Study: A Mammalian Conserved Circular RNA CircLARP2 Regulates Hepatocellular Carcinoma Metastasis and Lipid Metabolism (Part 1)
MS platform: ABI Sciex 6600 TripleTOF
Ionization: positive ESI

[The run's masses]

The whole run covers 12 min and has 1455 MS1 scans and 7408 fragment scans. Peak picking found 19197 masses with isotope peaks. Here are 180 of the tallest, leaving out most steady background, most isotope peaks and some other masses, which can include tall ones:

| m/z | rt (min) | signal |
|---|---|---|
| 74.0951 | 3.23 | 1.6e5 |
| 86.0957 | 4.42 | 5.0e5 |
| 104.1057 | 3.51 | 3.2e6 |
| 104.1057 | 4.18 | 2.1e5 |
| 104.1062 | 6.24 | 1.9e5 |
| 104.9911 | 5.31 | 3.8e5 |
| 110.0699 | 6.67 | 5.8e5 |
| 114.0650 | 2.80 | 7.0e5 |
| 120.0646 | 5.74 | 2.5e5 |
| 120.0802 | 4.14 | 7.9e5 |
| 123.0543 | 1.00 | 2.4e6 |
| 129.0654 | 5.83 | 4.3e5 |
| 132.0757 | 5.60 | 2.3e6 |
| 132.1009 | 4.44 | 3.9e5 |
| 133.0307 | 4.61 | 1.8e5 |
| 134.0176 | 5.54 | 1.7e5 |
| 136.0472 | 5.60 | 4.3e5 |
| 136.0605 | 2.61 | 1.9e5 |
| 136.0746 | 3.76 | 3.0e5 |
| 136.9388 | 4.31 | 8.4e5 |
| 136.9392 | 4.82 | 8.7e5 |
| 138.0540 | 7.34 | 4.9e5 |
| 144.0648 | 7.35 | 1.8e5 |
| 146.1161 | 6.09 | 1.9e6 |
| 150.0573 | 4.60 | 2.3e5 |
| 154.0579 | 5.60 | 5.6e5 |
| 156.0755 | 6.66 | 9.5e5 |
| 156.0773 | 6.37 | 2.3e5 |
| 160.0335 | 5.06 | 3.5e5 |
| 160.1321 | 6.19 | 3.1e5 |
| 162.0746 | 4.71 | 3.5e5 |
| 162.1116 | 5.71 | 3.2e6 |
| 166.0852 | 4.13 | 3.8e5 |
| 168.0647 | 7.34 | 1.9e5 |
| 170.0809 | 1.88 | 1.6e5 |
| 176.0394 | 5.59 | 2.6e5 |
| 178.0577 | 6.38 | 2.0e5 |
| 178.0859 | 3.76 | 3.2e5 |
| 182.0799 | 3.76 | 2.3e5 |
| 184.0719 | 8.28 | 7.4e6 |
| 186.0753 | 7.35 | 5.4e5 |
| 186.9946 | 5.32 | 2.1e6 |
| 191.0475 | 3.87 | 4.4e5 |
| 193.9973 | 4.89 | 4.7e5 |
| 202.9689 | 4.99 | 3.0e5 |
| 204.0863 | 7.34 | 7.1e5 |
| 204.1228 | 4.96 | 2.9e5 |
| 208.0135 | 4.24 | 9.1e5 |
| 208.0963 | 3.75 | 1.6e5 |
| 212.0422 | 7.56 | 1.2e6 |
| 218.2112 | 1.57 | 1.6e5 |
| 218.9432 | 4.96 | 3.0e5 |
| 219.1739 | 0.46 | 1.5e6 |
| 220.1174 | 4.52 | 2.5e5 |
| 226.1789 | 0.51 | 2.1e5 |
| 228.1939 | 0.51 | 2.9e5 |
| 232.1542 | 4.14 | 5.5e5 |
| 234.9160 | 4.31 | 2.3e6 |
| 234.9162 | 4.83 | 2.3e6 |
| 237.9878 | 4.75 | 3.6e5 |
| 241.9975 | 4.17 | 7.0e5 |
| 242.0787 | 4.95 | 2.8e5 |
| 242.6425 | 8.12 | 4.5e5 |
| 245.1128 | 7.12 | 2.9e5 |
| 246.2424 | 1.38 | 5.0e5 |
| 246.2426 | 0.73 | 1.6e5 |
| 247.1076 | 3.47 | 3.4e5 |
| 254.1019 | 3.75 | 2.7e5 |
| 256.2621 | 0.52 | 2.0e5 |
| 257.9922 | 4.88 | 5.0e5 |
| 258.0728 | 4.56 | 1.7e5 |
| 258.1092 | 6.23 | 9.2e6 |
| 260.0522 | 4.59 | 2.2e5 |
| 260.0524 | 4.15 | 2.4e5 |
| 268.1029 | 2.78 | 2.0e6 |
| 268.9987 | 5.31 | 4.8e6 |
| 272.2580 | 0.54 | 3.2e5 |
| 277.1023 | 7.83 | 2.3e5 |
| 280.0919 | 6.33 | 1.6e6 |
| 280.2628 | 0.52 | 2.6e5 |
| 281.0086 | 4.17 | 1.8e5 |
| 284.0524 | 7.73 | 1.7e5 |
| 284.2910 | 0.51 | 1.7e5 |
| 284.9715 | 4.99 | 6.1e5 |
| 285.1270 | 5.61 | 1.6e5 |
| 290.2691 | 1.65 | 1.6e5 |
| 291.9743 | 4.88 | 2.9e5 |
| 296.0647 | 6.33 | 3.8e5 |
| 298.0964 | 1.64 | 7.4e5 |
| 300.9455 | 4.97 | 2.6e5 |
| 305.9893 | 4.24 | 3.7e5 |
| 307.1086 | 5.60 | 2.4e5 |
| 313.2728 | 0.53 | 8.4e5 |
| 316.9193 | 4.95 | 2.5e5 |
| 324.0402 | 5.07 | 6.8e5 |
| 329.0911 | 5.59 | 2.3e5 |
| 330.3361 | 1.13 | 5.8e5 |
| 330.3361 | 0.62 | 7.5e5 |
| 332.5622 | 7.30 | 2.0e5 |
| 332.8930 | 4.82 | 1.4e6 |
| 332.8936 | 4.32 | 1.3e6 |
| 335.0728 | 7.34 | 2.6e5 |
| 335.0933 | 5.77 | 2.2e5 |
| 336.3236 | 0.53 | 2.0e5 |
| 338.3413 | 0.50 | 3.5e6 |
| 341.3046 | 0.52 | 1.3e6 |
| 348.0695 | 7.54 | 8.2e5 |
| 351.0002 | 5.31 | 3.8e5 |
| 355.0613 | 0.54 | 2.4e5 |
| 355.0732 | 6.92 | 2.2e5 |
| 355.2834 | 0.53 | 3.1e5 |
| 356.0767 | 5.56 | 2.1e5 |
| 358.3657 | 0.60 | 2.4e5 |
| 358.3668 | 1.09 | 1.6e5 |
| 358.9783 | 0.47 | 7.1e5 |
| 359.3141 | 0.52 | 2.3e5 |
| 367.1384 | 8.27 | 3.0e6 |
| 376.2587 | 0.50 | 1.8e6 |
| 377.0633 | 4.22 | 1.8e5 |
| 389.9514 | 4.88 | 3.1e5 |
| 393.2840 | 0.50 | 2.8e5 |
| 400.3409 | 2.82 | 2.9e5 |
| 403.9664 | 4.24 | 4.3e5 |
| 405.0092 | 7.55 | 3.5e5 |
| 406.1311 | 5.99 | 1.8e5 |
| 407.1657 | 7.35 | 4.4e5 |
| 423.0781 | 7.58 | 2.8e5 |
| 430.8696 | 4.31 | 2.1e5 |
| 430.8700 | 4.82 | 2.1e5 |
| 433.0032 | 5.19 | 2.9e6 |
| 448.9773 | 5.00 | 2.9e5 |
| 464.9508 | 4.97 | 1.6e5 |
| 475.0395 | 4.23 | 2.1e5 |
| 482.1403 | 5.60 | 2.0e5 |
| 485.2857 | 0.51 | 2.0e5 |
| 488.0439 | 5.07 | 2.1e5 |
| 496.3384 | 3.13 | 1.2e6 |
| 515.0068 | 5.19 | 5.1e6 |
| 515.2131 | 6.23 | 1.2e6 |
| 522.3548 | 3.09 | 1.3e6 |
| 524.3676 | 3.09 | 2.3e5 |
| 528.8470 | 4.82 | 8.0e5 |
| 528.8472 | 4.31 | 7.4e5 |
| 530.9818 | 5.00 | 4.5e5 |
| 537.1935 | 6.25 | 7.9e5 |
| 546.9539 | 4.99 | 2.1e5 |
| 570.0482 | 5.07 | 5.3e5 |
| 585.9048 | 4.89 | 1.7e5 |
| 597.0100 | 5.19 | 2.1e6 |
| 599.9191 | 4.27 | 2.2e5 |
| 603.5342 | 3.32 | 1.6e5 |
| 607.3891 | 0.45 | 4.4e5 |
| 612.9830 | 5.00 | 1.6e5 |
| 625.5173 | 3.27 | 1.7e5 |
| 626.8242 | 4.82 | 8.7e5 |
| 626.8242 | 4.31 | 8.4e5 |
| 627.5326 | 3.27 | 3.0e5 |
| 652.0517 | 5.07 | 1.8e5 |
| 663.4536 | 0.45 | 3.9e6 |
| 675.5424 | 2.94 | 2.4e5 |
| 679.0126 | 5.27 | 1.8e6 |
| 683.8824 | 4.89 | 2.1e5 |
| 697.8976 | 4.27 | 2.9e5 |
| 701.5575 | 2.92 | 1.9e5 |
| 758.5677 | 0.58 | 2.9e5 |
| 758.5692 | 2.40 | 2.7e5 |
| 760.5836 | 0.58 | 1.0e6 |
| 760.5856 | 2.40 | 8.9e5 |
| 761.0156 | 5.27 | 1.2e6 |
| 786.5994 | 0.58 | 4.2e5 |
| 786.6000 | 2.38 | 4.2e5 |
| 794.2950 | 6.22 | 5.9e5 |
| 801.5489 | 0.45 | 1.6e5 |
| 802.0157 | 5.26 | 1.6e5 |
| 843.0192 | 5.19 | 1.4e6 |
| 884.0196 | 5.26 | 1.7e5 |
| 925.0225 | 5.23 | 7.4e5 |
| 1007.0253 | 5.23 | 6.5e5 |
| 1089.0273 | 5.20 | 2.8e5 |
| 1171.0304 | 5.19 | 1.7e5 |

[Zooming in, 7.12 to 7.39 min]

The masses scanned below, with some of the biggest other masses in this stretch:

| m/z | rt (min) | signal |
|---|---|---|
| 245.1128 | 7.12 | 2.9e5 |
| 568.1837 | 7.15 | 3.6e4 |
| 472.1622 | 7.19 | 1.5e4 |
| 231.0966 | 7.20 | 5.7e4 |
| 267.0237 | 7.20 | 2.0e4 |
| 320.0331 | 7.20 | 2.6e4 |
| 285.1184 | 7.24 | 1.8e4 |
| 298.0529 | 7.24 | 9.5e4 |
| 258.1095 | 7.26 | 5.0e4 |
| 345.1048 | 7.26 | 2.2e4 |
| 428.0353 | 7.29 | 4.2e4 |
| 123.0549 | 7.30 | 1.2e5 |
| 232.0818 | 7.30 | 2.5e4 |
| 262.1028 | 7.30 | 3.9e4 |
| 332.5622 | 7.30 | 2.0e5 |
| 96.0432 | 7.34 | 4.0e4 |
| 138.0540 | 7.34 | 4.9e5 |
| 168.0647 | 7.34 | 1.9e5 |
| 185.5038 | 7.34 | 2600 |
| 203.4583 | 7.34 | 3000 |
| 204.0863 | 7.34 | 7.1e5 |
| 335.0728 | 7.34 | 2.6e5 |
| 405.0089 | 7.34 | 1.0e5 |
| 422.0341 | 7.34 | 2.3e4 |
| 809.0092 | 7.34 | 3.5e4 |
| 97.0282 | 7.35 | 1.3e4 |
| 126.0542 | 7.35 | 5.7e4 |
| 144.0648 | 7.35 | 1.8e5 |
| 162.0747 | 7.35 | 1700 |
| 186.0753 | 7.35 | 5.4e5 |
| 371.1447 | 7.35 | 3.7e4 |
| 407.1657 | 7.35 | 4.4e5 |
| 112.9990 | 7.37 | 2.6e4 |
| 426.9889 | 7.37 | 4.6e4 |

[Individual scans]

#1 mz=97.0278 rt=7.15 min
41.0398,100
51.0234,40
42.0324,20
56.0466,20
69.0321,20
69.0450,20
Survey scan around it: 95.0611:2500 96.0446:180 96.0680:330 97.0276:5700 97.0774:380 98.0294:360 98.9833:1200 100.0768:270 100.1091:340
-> Tentative composition C5H5O2+. May be an in-source fragment.
Annotated peaks: 69.0321 C4H5O+ (CO lost) | 51.0234 C4H3+ (CH2O2 lost) | 41.0398 C3H5+ (C2O2 lost)

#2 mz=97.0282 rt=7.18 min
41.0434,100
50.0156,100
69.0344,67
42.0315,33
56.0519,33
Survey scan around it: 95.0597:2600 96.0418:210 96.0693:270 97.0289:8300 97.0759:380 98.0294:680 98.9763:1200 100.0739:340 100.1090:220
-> Tentative composition C5H5O2+. May be an in-source fragment.
Annotated peaks: 69.0344 C4H5O+ (CO lost)

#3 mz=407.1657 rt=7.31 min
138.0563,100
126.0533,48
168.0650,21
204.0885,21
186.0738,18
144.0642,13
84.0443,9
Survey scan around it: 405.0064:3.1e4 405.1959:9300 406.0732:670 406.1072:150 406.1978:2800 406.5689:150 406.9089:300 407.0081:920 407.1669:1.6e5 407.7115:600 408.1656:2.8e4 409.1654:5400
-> Composition C16H27N2O10+; not identified further.

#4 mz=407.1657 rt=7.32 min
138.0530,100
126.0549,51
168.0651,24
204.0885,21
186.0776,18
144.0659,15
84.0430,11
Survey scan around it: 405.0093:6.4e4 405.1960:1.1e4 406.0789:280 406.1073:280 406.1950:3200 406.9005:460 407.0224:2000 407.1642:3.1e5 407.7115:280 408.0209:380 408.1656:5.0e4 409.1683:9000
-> Tentatively NAGOS-2, CC(=O)NC1C(O)OC(CO)C(OC2OC(CO)C(O)C(O)C2NC(C)=O)C1O (C16H28N2O11, [M+H-H2O]+). Likely class: Organooxygen compounds.
Candidates for C16H28N2O11 [M+H-H2O]+, with the chance of each: NAGOS-2, CC(=O)NC1C(O)OC(CO)C(OC2OC(CO)C(O)C(O)C2NC(C)=O)C1O: 69% | GlcpNAc-(1->3)-GalpNAc, CC(=O)NC1C(OC2C(O)C(CO)OC(O)C2NC(C)=O)OC(CO)C(O)C1O: 7% | CC(=O)NC1C(O)OC(COC2OC(CO)C(O)C(O)C2NC(C)=O)C(O)C1O: 3% | not listed: 21%
Annotated peaks: 168.0651 C8H10NO3+ | 144.0659 C6H10NO3+ | 126.0549 C6H8NO2+ | 84.0430 C4H6NO+

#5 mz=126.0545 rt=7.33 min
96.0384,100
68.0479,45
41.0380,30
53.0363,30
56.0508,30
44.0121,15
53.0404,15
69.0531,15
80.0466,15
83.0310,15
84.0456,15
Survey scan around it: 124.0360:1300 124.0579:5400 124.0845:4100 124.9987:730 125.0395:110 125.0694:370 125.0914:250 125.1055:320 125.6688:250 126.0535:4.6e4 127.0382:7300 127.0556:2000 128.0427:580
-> Comes out with scan 4, which has this ion among its fragments, so it may be a piece formed before the scan. Without that clue: Composition C6H8NO2+; not identified further. Much of the strong signal is not assigned to this ion.

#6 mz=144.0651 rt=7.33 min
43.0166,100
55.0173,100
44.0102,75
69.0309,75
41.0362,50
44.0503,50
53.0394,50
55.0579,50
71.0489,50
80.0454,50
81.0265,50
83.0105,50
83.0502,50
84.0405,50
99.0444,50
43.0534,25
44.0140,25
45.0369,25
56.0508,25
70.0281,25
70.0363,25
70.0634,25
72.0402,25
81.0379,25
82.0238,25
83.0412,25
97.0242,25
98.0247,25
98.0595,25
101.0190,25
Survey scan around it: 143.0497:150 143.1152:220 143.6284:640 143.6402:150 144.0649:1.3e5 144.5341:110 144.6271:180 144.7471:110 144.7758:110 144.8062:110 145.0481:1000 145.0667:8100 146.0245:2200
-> Elutes with scan 4, which has this ion among its fragments, so it may be a piece broken off in the ion source. From this scan alone: Mass differences fit CH3NO to 99.0444, CH2O2 to 98.0595. Low-mass fragments fit 98.0247 C4H4NO2+, 83.0502 C5H7O+, 70.0281 C3H4NO+, 55.0173 C3H3O+, 53.0394 C4H5+, 44.0503 C2H6N+, 43.0534 C3H7+, 43.0166 C2H3O+.

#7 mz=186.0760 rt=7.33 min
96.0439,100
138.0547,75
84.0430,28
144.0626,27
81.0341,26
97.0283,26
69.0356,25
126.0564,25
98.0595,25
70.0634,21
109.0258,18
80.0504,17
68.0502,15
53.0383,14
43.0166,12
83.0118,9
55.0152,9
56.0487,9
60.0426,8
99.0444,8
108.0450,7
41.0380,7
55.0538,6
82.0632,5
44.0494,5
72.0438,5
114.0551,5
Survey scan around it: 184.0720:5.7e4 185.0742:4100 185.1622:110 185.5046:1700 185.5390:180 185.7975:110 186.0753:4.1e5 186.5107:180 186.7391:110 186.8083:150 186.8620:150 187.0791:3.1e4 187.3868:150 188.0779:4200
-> Composition C8H12NO4+; not identified further.
Annotated peaks: 138.0547 C7H8NO2+ (CH4O2 lost) | 114.0551 C5H8NO2+ (C3H4O2 lost) | 108.0450 C6H6NO+ (C2H6O3 lost) | 99.0444 C5H7O2+ (C3H5NO2 lost) | 98.0595 C5H8NO+ (C3H4O3 lost) | 97.0283 C5H5O2+ (C3H7NO2 lost) | 96.0439 C5H6NO+ (C3H6O3 lost) | 84.0430 C4H6NO+ | 83.0118 C4H3O2+ | 81.0341 C5H5O+ | 80.0504 C5H6N+ | 72.0438 C3H6NO+ | 68.0502 C4H6N+ | 56.0487 C3H6N+ | 55.0538 C4H7+ | 53.0383 C4H5+ | 44.0494 C2H6N+ | 43.0166 C2H3O+ | 41.0380 C3H5+

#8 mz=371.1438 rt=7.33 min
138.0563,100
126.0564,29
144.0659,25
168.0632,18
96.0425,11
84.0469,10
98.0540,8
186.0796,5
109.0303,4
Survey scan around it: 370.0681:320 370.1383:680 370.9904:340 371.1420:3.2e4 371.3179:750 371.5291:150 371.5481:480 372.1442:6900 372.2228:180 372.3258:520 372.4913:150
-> Tentative composition C16H23N2O8+. This ion alone may not settle the call.

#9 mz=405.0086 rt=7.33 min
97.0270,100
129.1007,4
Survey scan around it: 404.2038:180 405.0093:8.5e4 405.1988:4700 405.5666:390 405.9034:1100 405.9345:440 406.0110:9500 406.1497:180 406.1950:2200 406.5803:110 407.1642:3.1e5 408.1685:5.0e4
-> Level 2: Uridine 5'-diphosphate | C9H14N2O12P2 | [M+H]+ | O=c1ccn(C2OC(COP(=O)(O)OP(=O)(O)O)C(O)C2O)c(=O)[nH]1. (Nucleosides, nucleotides, and analogues > Pyrimidine nucleotides).
Annotated peaks: 97.0270 C5H5O2+

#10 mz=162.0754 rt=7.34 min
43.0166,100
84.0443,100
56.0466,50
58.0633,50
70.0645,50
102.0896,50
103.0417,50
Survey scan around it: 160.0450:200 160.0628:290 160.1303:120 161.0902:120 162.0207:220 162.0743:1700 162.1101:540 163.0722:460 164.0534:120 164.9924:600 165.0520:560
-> Tentative composition C6H12NO4+.
Annotated peaks: 84.0443 C4H6NO+ (C2H6O3 lost) | 70.0645 C4H8N+ (C2H4O4 lost) | 43.0166 C2H3O+

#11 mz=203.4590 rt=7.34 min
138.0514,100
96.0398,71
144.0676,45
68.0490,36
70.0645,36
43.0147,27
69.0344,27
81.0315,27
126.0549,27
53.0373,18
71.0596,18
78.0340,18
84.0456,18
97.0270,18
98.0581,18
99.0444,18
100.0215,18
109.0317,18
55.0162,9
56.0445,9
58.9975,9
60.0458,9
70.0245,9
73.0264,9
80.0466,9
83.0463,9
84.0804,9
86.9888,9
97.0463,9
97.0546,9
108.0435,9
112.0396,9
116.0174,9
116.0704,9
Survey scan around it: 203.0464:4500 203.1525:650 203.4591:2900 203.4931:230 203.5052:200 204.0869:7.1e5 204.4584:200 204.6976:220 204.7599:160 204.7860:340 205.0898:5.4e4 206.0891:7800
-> Not annotated. The spectrum may be mixed.

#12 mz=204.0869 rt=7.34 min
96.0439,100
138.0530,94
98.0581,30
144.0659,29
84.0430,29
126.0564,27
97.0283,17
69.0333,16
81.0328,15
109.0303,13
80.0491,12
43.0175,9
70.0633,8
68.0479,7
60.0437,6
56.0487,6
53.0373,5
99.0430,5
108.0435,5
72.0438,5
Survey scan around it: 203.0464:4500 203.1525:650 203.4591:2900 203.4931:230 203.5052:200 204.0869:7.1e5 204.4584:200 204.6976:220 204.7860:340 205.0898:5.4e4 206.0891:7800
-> Composition C8H14NO5+; not identified further.
Annotated peaks: 144.0659 C6H10NO3+ (C2H4O2 lost) | 108.0435 C6H6NO+ | 99.0430 C5H7O2+ | 97.0283 C5H5O2+ | 96.0439 C5H6NO+ | 84.0430 C4H6NO+ | 81.0328 C5H5O+ | 80.0491 C5H6N+ | 72.0438 C3H6NO+ | 69.0333 C4H5O+ | 68.0479 C4H6N+ | 60.0437 C2H6NO+ | 56.0487 C3H6N+ | 53.0373 C4H5+ | 43.0175 C2H3O+

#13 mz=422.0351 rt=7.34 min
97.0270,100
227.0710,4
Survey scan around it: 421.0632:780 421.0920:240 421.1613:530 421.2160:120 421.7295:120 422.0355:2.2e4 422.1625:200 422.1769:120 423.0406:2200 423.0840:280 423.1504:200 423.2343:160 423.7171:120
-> Appears at about the same time as scan 9, and together they fit one molecule, C9H14N2O12P2, as [M+H]+ there and [M+NH4]+ here. Likely Uridine 5'-diphosphate, O=c1ccn(C2OC(COP(=O)(O)OP(=O)(O)O)C(O)C2O)c(=O)[nH]1 (C9H14N2O12P2, [M+NH4]+).
Candidates for C9H14N2O12P2 [M+NH4]+, with the chance of each: Uridine 5'-diphosphate, O=c1ccn(C2OC(COP(=O)(O)OP(=O)(O)O)C(O)C2O)c(=O)[nH]1: 88% | not listed: 12%
Annotated peaks: 227.0710 C6H17N2O3P2+

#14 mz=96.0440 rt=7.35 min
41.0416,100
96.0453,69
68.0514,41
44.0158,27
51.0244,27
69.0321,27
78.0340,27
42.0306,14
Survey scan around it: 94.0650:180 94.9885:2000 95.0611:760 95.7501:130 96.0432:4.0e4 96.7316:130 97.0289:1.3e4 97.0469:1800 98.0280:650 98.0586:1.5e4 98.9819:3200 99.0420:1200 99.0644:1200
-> Comes out with scan 7, whose fragments include this mass, so it may be a piece formed before the scan. Without that clue: Likely formula C5H5NO ([M+H]+, ion C5H6NO+).

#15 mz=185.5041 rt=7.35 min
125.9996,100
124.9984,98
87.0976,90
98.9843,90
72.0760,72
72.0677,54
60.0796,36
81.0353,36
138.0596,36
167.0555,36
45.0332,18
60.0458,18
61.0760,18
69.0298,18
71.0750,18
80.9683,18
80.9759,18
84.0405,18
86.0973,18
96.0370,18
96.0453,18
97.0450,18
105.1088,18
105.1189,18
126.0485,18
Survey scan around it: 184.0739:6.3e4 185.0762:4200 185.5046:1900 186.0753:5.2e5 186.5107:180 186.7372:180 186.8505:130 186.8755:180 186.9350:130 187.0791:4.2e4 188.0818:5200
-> Not annotated. The spectrum may be mixed.

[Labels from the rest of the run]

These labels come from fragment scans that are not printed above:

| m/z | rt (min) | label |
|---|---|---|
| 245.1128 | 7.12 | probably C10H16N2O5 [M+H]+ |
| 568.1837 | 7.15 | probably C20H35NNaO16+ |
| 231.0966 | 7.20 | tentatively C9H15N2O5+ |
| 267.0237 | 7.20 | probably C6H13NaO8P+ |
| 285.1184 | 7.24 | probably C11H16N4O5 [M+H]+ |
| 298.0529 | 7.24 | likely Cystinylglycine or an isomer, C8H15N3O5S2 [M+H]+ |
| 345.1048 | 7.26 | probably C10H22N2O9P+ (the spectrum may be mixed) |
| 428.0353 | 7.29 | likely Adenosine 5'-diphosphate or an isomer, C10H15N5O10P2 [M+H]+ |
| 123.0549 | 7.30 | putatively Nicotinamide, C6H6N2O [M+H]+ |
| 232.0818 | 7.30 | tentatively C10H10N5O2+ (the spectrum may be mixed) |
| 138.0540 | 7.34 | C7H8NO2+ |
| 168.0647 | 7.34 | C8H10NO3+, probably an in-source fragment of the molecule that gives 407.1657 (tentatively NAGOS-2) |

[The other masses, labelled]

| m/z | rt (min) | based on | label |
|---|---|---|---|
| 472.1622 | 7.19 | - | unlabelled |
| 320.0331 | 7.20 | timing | probably [M+Na]+ of the molecule that gives 298.0529 (likely Cystinylglycine or an isomer) |
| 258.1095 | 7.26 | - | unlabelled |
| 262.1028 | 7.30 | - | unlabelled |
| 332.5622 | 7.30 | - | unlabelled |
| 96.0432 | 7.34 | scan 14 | probably C5H5NO [M+H]+ |
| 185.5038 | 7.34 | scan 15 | unlabelled |
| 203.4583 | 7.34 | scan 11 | unlabelled |
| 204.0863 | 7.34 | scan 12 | C8H14NO5+ |
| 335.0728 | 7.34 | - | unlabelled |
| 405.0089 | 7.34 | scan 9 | putatively Uridine 5'-diphosphate, C9H14N2O12P2 [M+H]+ |
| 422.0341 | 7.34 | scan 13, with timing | probably [M+NH4]+ of the molecule that gives 405.0089 (putatively Uridine 5'-diphosphate) |
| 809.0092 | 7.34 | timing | probably [2M+H]+ of the molecule that gives 405.0089 (putatively Uridine 5'-diphosphate) |
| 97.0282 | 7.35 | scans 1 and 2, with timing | C5H5O2+, probably an in-source fragment of the molecule that gives 405.0089 (putatively Uridine 5'-diphosphate) |
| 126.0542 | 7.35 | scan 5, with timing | C6H8NO2+, probably an in-source fragment of the molecule that gives 407.1657 (tentatively NAGOS-2) |
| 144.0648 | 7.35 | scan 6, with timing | probably an in-source fragment of the molecule that gives 407.1657 (tentatively NAGOS-2) |
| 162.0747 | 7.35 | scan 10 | tentatively C6H12NO4+ |
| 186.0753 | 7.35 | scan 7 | C8H12NO4+ |
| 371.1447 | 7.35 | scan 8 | tentatively C16H23N2O8+ |
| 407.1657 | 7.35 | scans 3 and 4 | tentatively NAGOS-2, C16H28N2O11 [M+H-H2O]+ |
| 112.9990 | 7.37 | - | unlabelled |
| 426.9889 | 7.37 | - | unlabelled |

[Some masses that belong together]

- At 7.24 min, 2 masses probably come from one molecule, likely Cystinylglycine or an isomer (C8H15N3O5S2): 298.0529 [M+H]+ and 320.0331 [M+Na]+.
- At 7.34 min, 4 masses probably come from one molecule, putatively Uridine 5'-diphosphate (C9H14N2O12P2): 405.0089 [M+H]+, 422.0341 [M+NH4]+, 809.0092 [2M+H]+ and 97.0282 fragment.
- At 7.35 min, 4 masses probably come from one molecule, tentatively NAGOS-2 (C16H28N2O11): 407.1657 [M+H-H2O]+, 126.0542 fragment, 144.0648 fragment and 168.0647 fragment.